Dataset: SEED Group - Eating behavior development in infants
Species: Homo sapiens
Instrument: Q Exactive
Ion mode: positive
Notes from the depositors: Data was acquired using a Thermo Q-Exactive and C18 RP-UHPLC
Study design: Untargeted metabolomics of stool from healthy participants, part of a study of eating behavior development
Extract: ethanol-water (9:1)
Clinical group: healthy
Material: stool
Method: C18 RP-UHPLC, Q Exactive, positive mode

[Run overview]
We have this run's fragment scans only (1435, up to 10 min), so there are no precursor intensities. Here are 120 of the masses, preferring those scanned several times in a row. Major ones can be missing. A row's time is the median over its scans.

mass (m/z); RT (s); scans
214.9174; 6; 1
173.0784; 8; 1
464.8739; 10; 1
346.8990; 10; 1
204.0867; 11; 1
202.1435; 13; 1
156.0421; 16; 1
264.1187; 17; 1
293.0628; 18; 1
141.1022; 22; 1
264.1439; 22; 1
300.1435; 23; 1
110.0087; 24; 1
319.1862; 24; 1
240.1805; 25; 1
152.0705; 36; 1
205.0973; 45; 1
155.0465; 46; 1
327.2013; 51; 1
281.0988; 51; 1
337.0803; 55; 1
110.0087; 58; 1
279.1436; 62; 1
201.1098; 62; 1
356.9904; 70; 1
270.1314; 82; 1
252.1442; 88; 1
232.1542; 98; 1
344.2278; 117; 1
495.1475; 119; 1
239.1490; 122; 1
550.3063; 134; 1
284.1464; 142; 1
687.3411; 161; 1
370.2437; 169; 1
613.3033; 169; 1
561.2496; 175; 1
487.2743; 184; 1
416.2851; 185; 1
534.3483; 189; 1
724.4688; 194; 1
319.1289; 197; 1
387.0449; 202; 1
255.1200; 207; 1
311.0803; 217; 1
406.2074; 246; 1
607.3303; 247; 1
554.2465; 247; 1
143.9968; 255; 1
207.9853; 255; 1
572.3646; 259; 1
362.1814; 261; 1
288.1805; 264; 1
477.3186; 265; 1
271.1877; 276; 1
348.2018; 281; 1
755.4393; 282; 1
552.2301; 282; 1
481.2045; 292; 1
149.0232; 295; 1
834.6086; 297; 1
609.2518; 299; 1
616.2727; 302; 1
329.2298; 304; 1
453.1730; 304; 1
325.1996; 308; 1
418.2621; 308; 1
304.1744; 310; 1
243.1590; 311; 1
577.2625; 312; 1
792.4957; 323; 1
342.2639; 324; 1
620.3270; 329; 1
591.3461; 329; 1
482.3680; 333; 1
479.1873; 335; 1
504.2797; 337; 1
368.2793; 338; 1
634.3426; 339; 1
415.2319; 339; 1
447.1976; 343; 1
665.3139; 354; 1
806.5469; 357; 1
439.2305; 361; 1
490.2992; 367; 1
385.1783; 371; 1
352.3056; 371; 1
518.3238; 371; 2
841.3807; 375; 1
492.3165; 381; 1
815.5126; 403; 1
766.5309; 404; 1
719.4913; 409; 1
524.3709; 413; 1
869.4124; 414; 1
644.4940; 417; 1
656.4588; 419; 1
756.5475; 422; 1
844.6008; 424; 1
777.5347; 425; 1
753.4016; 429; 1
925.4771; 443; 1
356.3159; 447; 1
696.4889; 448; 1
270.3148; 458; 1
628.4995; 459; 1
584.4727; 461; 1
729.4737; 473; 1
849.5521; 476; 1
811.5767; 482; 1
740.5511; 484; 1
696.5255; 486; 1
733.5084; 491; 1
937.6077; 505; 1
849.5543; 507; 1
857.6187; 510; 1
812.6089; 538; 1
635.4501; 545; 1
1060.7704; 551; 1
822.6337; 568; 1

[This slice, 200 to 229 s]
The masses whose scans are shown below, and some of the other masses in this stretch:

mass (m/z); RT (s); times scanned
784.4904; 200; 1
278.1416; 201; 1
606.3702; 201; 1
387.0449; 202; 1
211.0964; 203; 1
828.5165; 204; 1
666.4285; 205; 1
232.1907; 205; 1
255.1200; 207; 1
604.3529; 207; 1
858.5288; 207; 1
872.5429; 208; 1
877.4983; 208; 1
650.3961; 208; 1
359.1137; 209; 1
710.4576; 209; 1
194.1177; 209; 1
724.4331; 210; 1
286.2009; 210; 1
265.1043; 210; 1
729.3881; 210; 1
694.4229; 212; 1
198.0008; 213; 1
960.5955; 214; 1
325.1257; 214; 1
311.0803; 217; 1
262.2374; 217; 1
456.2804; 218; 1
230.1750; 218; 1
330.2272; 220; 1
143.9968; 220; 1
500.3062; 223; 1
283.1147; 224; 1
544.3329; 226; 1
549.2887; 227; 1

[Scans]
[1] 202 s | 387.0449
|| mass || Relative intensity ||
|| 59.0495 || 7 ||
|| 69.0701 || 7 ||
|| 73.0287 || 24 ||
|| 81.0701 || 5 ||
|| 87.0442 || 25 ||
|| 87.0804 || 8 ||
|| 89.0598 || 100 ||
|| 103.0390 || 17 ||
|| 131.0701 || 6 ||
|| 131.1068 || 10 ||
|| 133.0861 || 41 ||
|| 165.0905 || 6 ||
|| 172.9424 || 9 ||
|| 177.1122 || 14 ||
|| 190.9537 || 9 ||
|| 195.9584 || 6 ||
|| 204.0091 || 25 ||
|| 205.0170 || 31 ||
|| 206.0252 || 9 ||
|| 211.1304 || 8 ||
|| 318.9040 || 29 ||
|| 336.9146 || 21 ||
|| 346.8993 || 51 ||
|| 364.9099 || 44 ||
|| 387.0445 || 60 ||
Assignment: C16H16N2NaO4S2+; most likely C16H16N2O4S2 as [M+Na]+. No structure assigned. This scan alone may not settle the call.
Chance of each structure for C16H16N2O4S2 [M+Na]+:
  CC(=O)Nc1ccc(O)c(SSc2cc(NC(C)=O)ccc2O)c1 (0.31)
  Cc1ncc(CSSCc2cnc(C)c(O)c2C=O)c(C=O)c1O (0.03)
  COc1ccc(SSc2ccc(OC)cc2C(N)=O)c(C(N)=O)c1 (0.03)
  something else (0.63)
Peak formulas, by exact mass:
  387.0445 precursor
  206.0252 C8H9NNaO2S+
  205.0170 C8H8NNaO2S+•
  204.0091 C8H7NNaO2S+
  165.0905 C10H13O2+
  131.0701 C6H11O3+
  103.0390 C4H7O3+
  87.0804 C5H11O+
  87.0442 C4H7O2+
  81.0701 C6H9+
  73.0287 C3H5O2+
  69.0701 C5H9+
  59.0495 C3H7O+

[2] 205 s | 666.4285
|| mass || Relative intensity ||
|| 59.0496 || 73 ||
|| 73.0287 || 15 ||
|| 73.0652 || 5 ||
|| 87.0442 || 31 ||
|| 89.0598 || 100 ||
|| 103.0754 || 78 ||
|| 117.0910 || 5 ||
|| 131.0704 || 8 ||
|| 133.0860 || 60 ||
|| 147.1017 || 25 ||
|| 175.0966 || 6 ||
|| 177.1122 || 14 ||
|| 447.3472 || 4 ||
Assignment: Tentatively COCCOCCOCCOCCOCCOCCOCCOCCOCCOCCOCCOCCOCCOCCO (C29H60O15, [M+NH4]+).
Chance of each structure for C29H60O15 [M+NH4]+:
  COCCOCCOCCOCCOCCOCCOCCOCCOCCOCCOCCOCCOCCOCCO (0.70)
  something else (0.30)
Peak formulas, by exact mass:
  177.1122 C8H17O4+
  175.0966 C8H15O4+
  147.1017 C7H15O3+
  131.0704 C6H11O3+
  117.0910 C6H13O2+
  103.0754 C5H11O2+
  89.0598 C4H9O2+
  87.0442 C4H7O2+
  73.0652 C4H9O+
  73.0287 C3H5O2+
  59.0496 C3H7O+

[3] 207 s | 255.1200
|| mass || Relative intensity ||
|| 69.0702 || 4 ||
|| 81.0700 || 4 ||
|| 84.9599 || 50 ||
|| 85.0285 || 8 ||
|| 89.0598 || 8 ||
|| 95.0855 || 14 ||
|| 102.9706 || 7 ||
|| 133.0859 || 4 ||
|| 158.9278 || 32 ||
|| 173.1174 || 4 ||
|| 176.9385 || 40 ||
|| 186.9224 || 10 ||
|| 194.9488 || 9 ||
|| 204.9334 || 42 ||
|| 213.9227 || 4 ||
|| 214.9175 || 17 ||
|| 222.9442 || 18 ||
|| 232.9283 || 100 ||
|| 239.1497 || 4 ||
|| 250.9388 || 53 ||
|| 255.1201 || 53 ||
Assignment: Likely inorganic or metal-containing ion.

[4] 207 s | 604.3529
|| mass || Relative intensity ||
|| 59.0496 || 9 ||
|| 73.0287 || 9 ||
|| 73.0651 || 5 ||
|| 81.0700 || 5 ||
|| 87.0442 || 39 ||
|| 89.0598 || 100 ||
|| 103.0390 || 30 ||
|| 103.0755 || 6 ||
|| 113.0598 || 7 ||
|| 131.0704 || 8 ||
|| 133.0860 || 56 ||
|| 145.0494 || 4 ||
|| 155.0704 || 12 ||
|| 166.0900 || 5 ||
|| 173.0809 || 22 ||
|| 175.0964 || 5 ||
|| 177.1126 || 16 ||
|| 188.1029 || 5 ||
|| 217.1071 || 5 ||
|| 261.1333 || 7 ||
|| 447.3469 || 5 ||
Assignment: Ranked ion formulas (unconfirmed): C30H56NO7P2+ 0.70. The first would be C30H55NO7P2 as [M+H]+. Assuming C30H56NO7P2+: assigned product ions: 447.3469 C28H47O4+, 175.0964 C8H15O4+, 173.0809 C8H13O4+, 155.0704 C8H11O3+, 145.0494 C6H9O4+, 131.0704 C6H11O3+, 113.0598 C6H9O2+, 103.0755 C5H11O2+, 103.0390 C4H7O3+, 87.0442 C4H7O2+, 81.0700 C6H9+, 73.0651 C4H9O+, 73.0287 C3H5O2+, 59.0496 C3H7O+. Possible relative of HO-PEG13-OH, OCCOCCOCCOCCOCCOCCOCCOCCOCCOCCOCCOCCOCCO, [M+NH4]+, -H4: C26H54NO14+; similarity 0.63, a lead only.

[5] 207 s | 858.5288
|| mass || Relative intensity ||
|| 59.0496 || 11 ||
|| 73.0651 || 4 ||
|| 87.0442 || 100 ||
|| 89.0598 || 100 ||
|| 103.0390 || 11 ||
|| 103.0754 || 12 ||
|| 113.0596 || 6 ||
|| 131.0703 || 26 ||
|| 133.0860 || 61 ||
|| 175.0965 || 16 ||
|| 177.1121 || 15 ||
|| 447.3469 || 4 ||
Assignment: Ion formula probably C37H80NO20+.
Peak formulas, by exact mass:
  447.3469 C28H47O4+
  177.1121 C8H17O4+
  175.0965 C8H15O4+
  131.0703 C6H11O3+
  113.0596 C6H9O2+
  103.0754 C5H11O2+
  103.0390 C4H7O3+
  89.0598 C4H9O2+
  87.0442 C4H7O2+
  73.0651 C4H9O+
  59.0496 C3H7O+

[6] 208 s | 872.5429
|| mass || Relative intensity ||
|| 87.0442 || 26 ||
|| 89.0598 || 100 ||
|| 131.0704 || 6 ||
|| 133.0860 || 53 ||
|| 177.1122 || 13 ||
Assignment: [M+NH4]+ of C38H78O20, probably OCCOCCOCCOCCOCCOCCOCCOCCOCCOCCOCCOCCOCCOCCOCCOCCOCCOCCOCCO.
Chance of each structure for C38H78O20 [M+NH4]+:
  OCCOCCOCCOCCOCCOCCOCCOCCOCCOCCOCCOCCOCCOCCOCCOCCOCCOCCOCCO (0.73)
  something else (0.27)
Peak formulas, by exact mass:
  177.1122 C8H17O4+ from *CCOCCOCCOCCO
  131.0704 C6H11O3+
  89.0598 C4H9O2+ from *CCOCCO
  87.0442 C4H7O2+

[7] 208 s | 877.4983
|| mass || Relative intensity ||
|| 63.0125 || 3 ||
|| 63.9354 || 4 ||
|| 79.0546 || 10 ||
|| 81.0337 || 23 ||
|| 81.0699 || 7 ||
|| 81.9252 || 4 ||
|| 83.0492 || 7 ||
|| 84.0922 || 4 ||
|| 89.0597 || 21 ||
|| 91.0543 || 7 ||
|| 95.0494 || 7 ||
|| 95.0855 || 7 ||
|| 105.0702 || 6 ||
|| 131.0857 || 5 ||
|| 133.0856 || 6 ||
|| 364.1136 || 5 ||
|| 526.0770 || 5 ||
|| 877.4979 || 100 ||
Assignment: Elutes with scan 6, and the two masses fit one molecule, C38H78O20, as [M+NH4]+ there and [M+Na]+ here. Tentatively OCCOCCOCCOCCOCCOCCOCCOCCOCCOCCOCCOCCOCCOCCOCCOCCOCCOCCOCCO (C38H78O20, [M+Na]+). This ion alone may not settle the call.
Peak formulas, by exact mass:
  877.4979 precursor
  131.0857 C10H11+
  105.0702 C8H9+
  95.0855 C7H11+
  95.0494 C6H7O+
  91.0543 C7H7+
  89.0597 C4H9O2+
  83.0492 C5H7O+
  81.0699 C6H9+
  81.0337 C5H5O+
  79.0546 C6H7+

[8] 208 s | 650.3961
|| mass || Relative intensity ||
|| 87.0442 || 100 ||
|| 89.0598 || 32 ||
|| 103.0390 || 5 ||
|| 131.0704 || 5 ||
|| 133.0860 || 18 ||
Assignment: [M+NH4]+ of C28H56O15, probably CC(=O)OCCOCCOCCOCCOCCOCCOCCOCCOCCOCCOCCOCCOCCO. Class: Carboxylic acids and derivatives.
Chance of each structure for C28H56O15 [M+NH4]+:
  CC(=O)OCCOCCOCCOCCOCCOCCOCCOCCOCCOCCOCCOCCOCCO (0.75)
  something else (0.25)
Peak formulas, by exact mass:
  131.0704 C6H11O3+
  103.0390 C4H7O3+
  89.0598 C4H9O2+
  87.0442 C4H7O2+

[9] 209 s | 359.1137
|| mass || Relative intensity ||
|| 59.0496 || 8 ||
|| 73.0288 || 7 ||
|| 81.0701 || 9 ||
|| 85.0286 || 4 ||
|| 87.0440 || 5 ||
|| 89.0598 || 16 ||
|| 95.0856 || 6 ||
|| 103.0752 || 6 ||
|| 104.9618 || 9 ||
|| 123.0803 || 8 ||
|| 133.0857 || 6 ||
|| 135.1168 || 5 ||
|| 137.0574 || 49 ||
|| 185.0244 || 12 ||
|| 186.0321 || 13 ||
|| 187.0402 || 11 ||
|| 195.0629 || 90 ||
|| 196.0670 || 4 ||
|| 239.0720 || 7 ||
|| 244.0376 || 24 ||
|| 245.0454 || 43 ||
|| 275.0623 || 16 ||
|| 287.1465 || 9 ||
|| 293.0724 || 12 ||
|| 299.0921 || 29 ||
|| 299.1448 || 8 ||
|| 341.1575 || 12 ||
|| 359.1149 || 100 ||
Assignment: Ion formula probably C16H23O7S+. This scan alone may not settle the call.

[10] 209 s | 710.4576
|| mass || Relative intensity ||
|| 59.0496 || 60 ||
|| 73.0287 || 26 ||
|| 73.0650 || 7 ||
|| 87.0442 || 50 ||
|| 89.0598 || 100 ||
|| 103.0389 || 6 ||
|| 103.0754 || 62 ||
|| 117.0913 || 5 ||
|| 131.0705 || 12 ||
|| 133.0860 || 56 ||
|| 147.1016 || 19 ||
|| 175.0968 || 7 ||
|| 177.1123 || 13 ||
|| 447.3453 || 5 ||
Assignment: C31H68NO16+; most likely C31H64O16 as [M+NH4]+. No structure assigned. Class: Organooxygen compounds.
Chance of each structure for C31H64O16 [M+NH4]+:
  COCCOCCOCCOCCOCCOCCOCCOCCOCCOCCOCCOCCOCCOCCOCCO (0.15)
  OCCOCCOCCOCCOCCOCCOCCCOCCOCCOCCOCCOCCOCCOCCOCCO (in silico) (0.03)
  CC(COCCOCCOCCOCCOCCOCCOCCO)OCCOCCOCCOCCOCCOCCOCCO (in silico) (0.03)
  OCCOCCOCCOCCOCCOCCOCCOCCCOCCOCCOCCOCCOCCOCCOCCO (in silico) (0.03)
  something else (0.76)
Peak formulas, by exact mass:
  177.1123 C8H17O4+
  175.0968 C8H15O4+
  147.1016 C7H15O3+
  131.0705 C6H11O3+
  117.0913 C6H13O2+
  103.0754 C5H11O2+
  103.0389 C4H7O3+
  89.0598 C4H9O2+
  87.0442 C4H7O2+
  73.0650 C4H9O+
  73.0287 C3H5O2+
  59.0496 C3H7O+

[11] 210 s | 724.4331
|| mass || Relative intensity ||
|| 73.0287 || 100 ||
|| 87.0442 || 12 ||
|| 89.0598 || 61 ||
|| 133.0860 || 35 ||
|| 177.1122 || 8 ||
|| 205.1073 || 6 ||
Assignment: C31H66NO17+; most likely C31H62O17 as [M+NH4]+. No structure assigned.
Chance of each structure for C31H62O17 [M+NH4]+:
  O=C(O)CCOCCOCCOCCOCCOCCOCCOCCOCCOCCOCCOCCOCCOCCOCCO (0.15)
  O=COCCOCCOCCOCCOCCOCCOCCOCCOCCOCCOCCOCCOCCOCCOCCO (in silico) (0.10)
  COC(=O)COCCOCCOCCOCCOCCOCCOCCOCCOCCOCCOCCOCCOCCOCCO (0.08)
  something else (0.67)
Peak formulas, by exact mass:
  205.1073 C9H17O5+
  177.1122 C8H17O4+
  89.0598 C4H9O2+
  87.0442 C4H7O2+
  73.0287 C3H5O2+

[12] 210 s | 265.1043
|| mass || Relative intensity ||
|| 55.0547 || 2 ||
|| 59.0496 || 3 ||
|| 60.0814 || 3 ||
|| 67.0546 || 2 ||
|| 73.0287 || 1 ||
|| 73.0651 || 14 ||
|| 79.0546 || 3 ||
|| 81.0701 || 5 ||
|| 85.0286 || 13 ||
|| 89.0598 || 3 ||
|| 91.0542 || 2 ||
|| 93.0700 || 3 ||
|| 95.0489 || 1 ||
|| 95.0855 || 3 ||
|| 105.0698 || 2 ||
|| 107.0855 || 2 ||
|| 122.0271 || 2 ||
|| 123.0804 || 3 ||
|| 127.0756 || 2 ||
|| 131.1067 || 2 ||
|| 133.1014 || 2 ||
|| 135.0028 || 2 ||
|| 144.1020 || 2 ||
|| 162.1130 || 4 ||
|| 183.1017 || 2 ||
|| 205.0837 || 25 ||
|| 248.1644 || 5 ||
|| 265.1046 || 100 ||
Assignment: Ion formula probably C12H18NaO5+.
Peak formulas, by exact mass:
  265.1046 precursor
  205.0837 C10H14NaO3+ (loss of C2H4O2)
  183.1017 C10H15O3+ (loss of C2H3NaO2)
  131.1067 C7H15O2+
  127.0756 C7H11O2+
  123.0804 C8H11O+
  107.0855 C8H11+
  105.0698 C8H9+
  95.0855 C7H11+
  95.0489 C6H7O+
  93.0700 C7H9+
  91.0542 C7H7+
  89.0598 C4H9O2+
  85.0286 C4H5O2+
  81.0701 C6H9+
  79.0546 C6H7+
  73.0651 C4H9O+
  73.0287 C3H5O2+
  67.0546 C5H7+
  59.0496 C3H7O+
  55.0547 C4H7+

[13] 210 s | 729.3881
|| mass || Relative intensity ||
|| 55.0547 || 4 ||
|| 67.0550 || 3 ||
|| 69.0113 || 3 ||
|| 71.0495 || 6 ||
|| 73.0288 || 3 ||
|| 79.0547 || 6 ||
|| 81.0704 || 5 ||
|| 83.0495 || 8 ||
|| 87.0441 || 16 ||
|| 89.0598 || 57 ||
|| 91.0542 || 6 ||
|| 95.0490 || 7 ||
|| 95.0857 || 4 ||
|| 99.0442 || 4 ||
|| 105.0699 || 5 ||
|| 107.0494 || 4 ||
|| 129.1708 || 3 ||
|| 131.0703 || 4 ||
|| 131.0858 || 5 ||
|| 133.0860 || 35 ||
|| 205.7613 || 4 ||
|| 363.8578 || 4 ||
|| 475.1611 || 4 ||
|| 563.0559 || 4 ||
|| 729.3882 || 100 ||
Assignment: Appears at about the same time as scan 11, and together they fit one molecule, C31H62O17, as [M+NH4]+ there and [M+Na]+ here. So this ion is probably C31H62NaO17+.
Peak formulas, by exact mass:
  729.3882 precursor
  131.0858 C10H11+
  131.0703 C6H11O3+
  107.0494 C7H7O+
  105.0699 C8H9+
  99.0442 C5H7O2+
  95.0857 C7H11+
  95.0490 C6H7O+
  91.0542 C7H7+
  89.0598 C4H9O2+
  87.0441 C4H7O2+
  83.0495 C5H7O+
  81.0704 C6H9+
  79.0547 C6H7+
  73.0288 C3H5O2+
  71.0495 C4H7O+
  67.0550 C5H7+
  55.0547 C4H7+

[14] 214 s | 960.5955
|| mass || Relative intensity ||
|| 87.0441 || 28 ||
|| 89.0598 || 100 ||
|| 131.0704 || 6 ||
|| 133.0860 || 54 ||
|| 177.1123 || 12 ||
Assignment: [M+NH4]+ of C42H86O22, probably OCCOCCOCCOCCOCCOCCOCCOCCOCCOCCOCCOCCOCCOCCOCCOCCOCCOCCOCCOCCOCCO.
Chance of each structure for C42H86O22 [M+NH4]+:
  OCCOCCOCCOCCOCCOCCOCCOCCOCCOCCOCCOCCOCCOCCOCCOCCOCCOCCOCCOCCOCCO (0.77)
  something else (0.23)
Peak formulas, by exact mass:
  177.1123 C8H17O4+ from *CCOCCOCCOCCO
  131.0704 C6H11O3+
  89.0598 C4H9O2+ from *CCOCCO
  87.0441 C4H7O2+

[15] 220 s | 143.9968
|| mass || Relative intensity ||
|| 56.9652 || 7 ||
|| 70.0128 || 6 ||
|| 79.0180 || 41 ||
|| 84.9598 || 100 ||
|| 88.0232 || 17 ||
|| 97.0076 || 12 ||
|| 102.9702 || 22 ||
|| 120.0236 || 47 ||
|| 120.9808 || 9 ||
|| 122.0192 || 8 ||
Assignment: Likely inorganic or metal-containing ion. This scan alone may not settle the call.

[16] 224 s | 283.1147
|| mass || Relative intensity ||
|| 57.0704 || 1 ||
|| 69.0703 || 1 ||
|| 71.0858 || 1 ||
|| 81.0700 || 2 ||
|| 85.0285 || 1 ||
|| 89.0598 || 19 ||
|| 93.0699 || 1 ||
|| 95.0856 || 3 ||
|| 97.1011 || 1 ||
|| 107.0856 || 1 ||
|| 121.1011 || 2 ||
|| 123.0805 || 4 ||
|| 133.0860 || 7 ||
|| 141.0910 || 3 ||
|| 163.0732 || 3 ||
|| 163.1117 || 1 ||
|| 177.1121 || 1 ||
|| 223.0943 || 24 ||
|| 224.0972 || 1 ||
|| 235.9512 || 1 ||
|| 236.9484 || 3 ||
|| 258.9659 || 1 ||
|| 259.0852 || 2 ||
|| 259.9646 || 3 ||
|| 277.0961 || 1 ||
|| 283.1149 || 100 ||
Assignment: C12H20NaO6+; most likely C12H20O6 as [M+Na]+. No structure assigned.
Peak formulas, by exact mass:
  283.1149 precursor
  223.0943 C10H16NaO4+ (loss of C2H4O2)
  177.1121 C8H17O4+
  163.1117 C11H15O+
  163.0732 C8H12NaO2+
  141.0910 C8H13O2+
  123.0805 C8H11O+
  121.1011 C9H13+
  107.0856 C8H11+
  97.1011 C7H13+
  95.0856 C7H11+
  93.0699 C7H9+
  89.0598 C4H9O2+
  85.0285 C4H5O2+
  81.0700 C6H9+
  71.0858 C5H11+
  69.0703 C5H9+
  57.0704 C4H9+

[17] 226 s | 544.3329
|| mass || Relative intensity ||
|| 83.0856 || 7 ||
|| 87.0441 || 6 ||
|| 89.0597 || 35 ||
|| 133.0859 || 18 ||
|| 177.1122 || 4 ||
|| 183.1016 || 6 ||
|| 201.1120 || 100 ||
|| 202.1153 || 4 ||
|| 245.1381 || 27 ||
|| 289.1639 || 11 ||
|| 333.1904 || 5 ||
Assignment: Tentatively O=C(CCCCCCC(=O)OCCOCCOCCOCCO)OCCOCCOCCOCCO (C24H46O12, [M+NH4]+).
Chance of each structure for C24H46O12 [M+NH4]+:
  O=C(CCCCCCC(=O)OCCOCCOCCOCCO)OCCOCCOCCOCCO (0.62)
  something else (0.38)
Peak formulas, by exact mass:
  289.1639 C14H25O6+
  245.1381 C12H21O5+
  201.1120 C10H17O4+
  183.1016 C10H15O3+
  177.1122 C8H17O4+
  89.0597 C4H9O2+
  87.0441 C4H7O2+
  83.0856 C6H11+

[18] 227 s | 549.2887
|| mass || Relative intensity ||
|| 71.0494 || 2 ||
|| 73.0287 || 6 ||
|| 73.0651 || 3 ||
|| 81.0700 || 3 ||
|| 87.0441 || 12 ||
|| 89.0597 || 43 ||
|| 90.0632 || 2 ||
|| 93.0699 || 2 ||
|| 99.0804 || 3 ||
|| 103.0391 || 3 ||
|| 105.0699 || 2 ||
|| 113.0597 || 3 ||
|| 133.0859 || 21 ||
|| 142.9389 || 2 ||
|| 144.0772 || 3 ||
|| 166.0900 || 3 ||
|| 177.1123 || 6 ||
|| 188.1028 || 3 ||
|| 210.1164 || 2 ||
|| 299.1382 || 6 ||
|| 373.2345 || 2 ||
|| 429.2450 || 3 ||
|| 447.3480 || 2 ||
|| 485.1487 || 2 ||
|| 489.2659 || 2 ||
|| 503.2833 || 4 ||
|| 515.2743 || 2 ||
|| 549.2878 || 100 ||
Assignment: Elutes with scan 17, and the two masses fit one molecule, C24H46O12, as [M+NH4]+ there and [M+Na]+ here. From this scan alone: Fragments with one fitting formula: 113.0597 C6H9O2+, 103.0391 C4H7O3+, 99.0804 C6H11O+, 89.0597 C4H9O2+, 87.0441 C4H7O2+, 81.0700 C6H9+, 73.0651 C4H9O+, 73.0287 C3H5O2+.

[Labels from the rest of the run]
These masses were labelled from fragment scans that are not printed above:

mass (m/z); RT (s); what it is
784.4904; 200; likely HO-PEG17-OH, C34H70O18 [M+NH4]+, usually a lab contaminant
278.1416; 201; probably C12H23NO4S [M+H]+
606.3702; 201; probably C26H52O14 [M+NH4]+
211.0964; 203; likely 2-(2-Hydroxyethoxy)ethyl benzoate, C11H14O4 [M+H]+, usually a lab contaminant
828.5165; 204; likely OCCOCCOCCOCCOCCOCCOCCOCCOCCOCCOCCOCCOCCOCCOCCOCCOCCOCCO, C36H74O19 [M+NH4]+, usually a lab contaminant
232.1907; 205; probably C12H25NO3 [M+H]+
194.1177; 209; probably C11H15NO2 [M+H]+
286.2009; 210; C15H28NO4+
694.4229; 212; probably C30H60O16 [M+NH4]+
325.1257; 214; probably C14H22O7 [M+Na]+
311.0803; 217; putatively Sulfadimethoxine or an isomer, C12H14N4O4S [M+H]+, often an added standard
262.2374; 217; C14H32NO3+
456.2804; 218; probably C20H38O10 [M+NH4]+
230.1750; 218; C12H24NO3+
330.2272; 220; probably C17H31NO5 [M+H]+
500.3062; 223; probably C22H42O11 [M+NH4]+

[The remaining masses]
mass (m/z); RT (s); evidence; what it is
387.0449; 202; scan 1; probably C16H16N2O4S2 [M+Na]+
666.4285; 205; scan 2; tentatively COCCOCCOCCOCCOCCOCCOCCOCCOCCOCCOCCOCCOCCOCCO, C29H60O15 [M+NH4]+, usually a lab contaminant
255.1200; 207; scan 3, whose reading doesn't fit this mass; unassigned
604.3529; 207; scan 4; unassigned
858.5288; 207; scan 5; tentatively C37H80NO20+
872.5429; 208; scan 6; likely OCCOCCOCCOCCOCCOCCOCCOCCOCCOCCOCCOCCOCCOCCOCCOCCOCCOCCOCCO, C38H78O20 [M+NH4]+, usually a lab contaminant
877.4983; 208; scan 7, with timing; probably [M+Na]+ of the molecule that gives 872.5429 (C38H78O20), usually a lab contaminant
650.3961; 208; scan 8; likely CC(=O)OCCOCCOCCOCCOCCOCCOCCOCCOCCOCCOCCOCCOCCO, C28H56O15 [M+NH4]+, usually a lab contaminant
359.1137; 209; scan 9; tentatively C16H23O7S+
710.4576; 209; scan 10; probably C31H64O16 [M+NH4]+
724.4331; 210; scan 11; probably C31H62O17 [M+NH4]+
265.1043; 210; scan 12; tentatively C12H18NaO5+
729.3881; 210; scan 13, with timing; probably [M+Na]+ of the molecule that gives 724.4331 (C31H62O17)
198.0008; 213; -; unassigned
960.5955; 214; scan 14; likely OCCOCCOCCOCCOCCOCCOCCOCCOCCOCCOCCOCCOCCOCCOCCOCCOCCOCCOCCOCCOCCO, C42H86O22 [M+NH4]+, usually a lab contaminant
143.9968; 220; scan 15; probably an inorganic or metal-containing ion
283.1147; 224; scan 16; probably C12H20O6 [M+Na]+
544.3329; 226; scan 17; tentatively O=C(CCCCCCC(=O)OCCOCCOCCOCCO)OCCOCCOCCOCCO, C24H46O12 [M+NH4]+, usually a lab contaminant
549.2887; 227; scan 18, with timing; probably [M+Na]+ of the molecule that gives 544.3329 (tentatively O=C(CCCCCCC(=O)OCCOCCOCCOCCO)OCCOCCOCCOCCO), usually a lab contaminant

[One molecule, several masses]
- At 208 s, 2 masses probably come from one molecule, likely OCCOCCOCCOCCOCCOCCOCCOCCOCCOCCOCCOCCOCCOCCOCCOCCOCCOCCOCCO (C38H78O20), usually a lab contaminant: 872.5429 [M+NH4]+ and 877.4983 [M+Na]+.
- At 210 s, 2 masses probably come from one molecule, C31H62O17: 724.4331 [M+NH4]+ and 729.3881 [M+Na]+.
- At 226 s, 2 masses probably come from one molecule, tentatively O=C(CCCCCCC(=O)OCCOCCOCCOCCO)OCCOCCOCCOCCO (C24H46O12), usually a lab contaminant: 544.3329 [M+NH4]+ and 549.2887 [M+Na]+.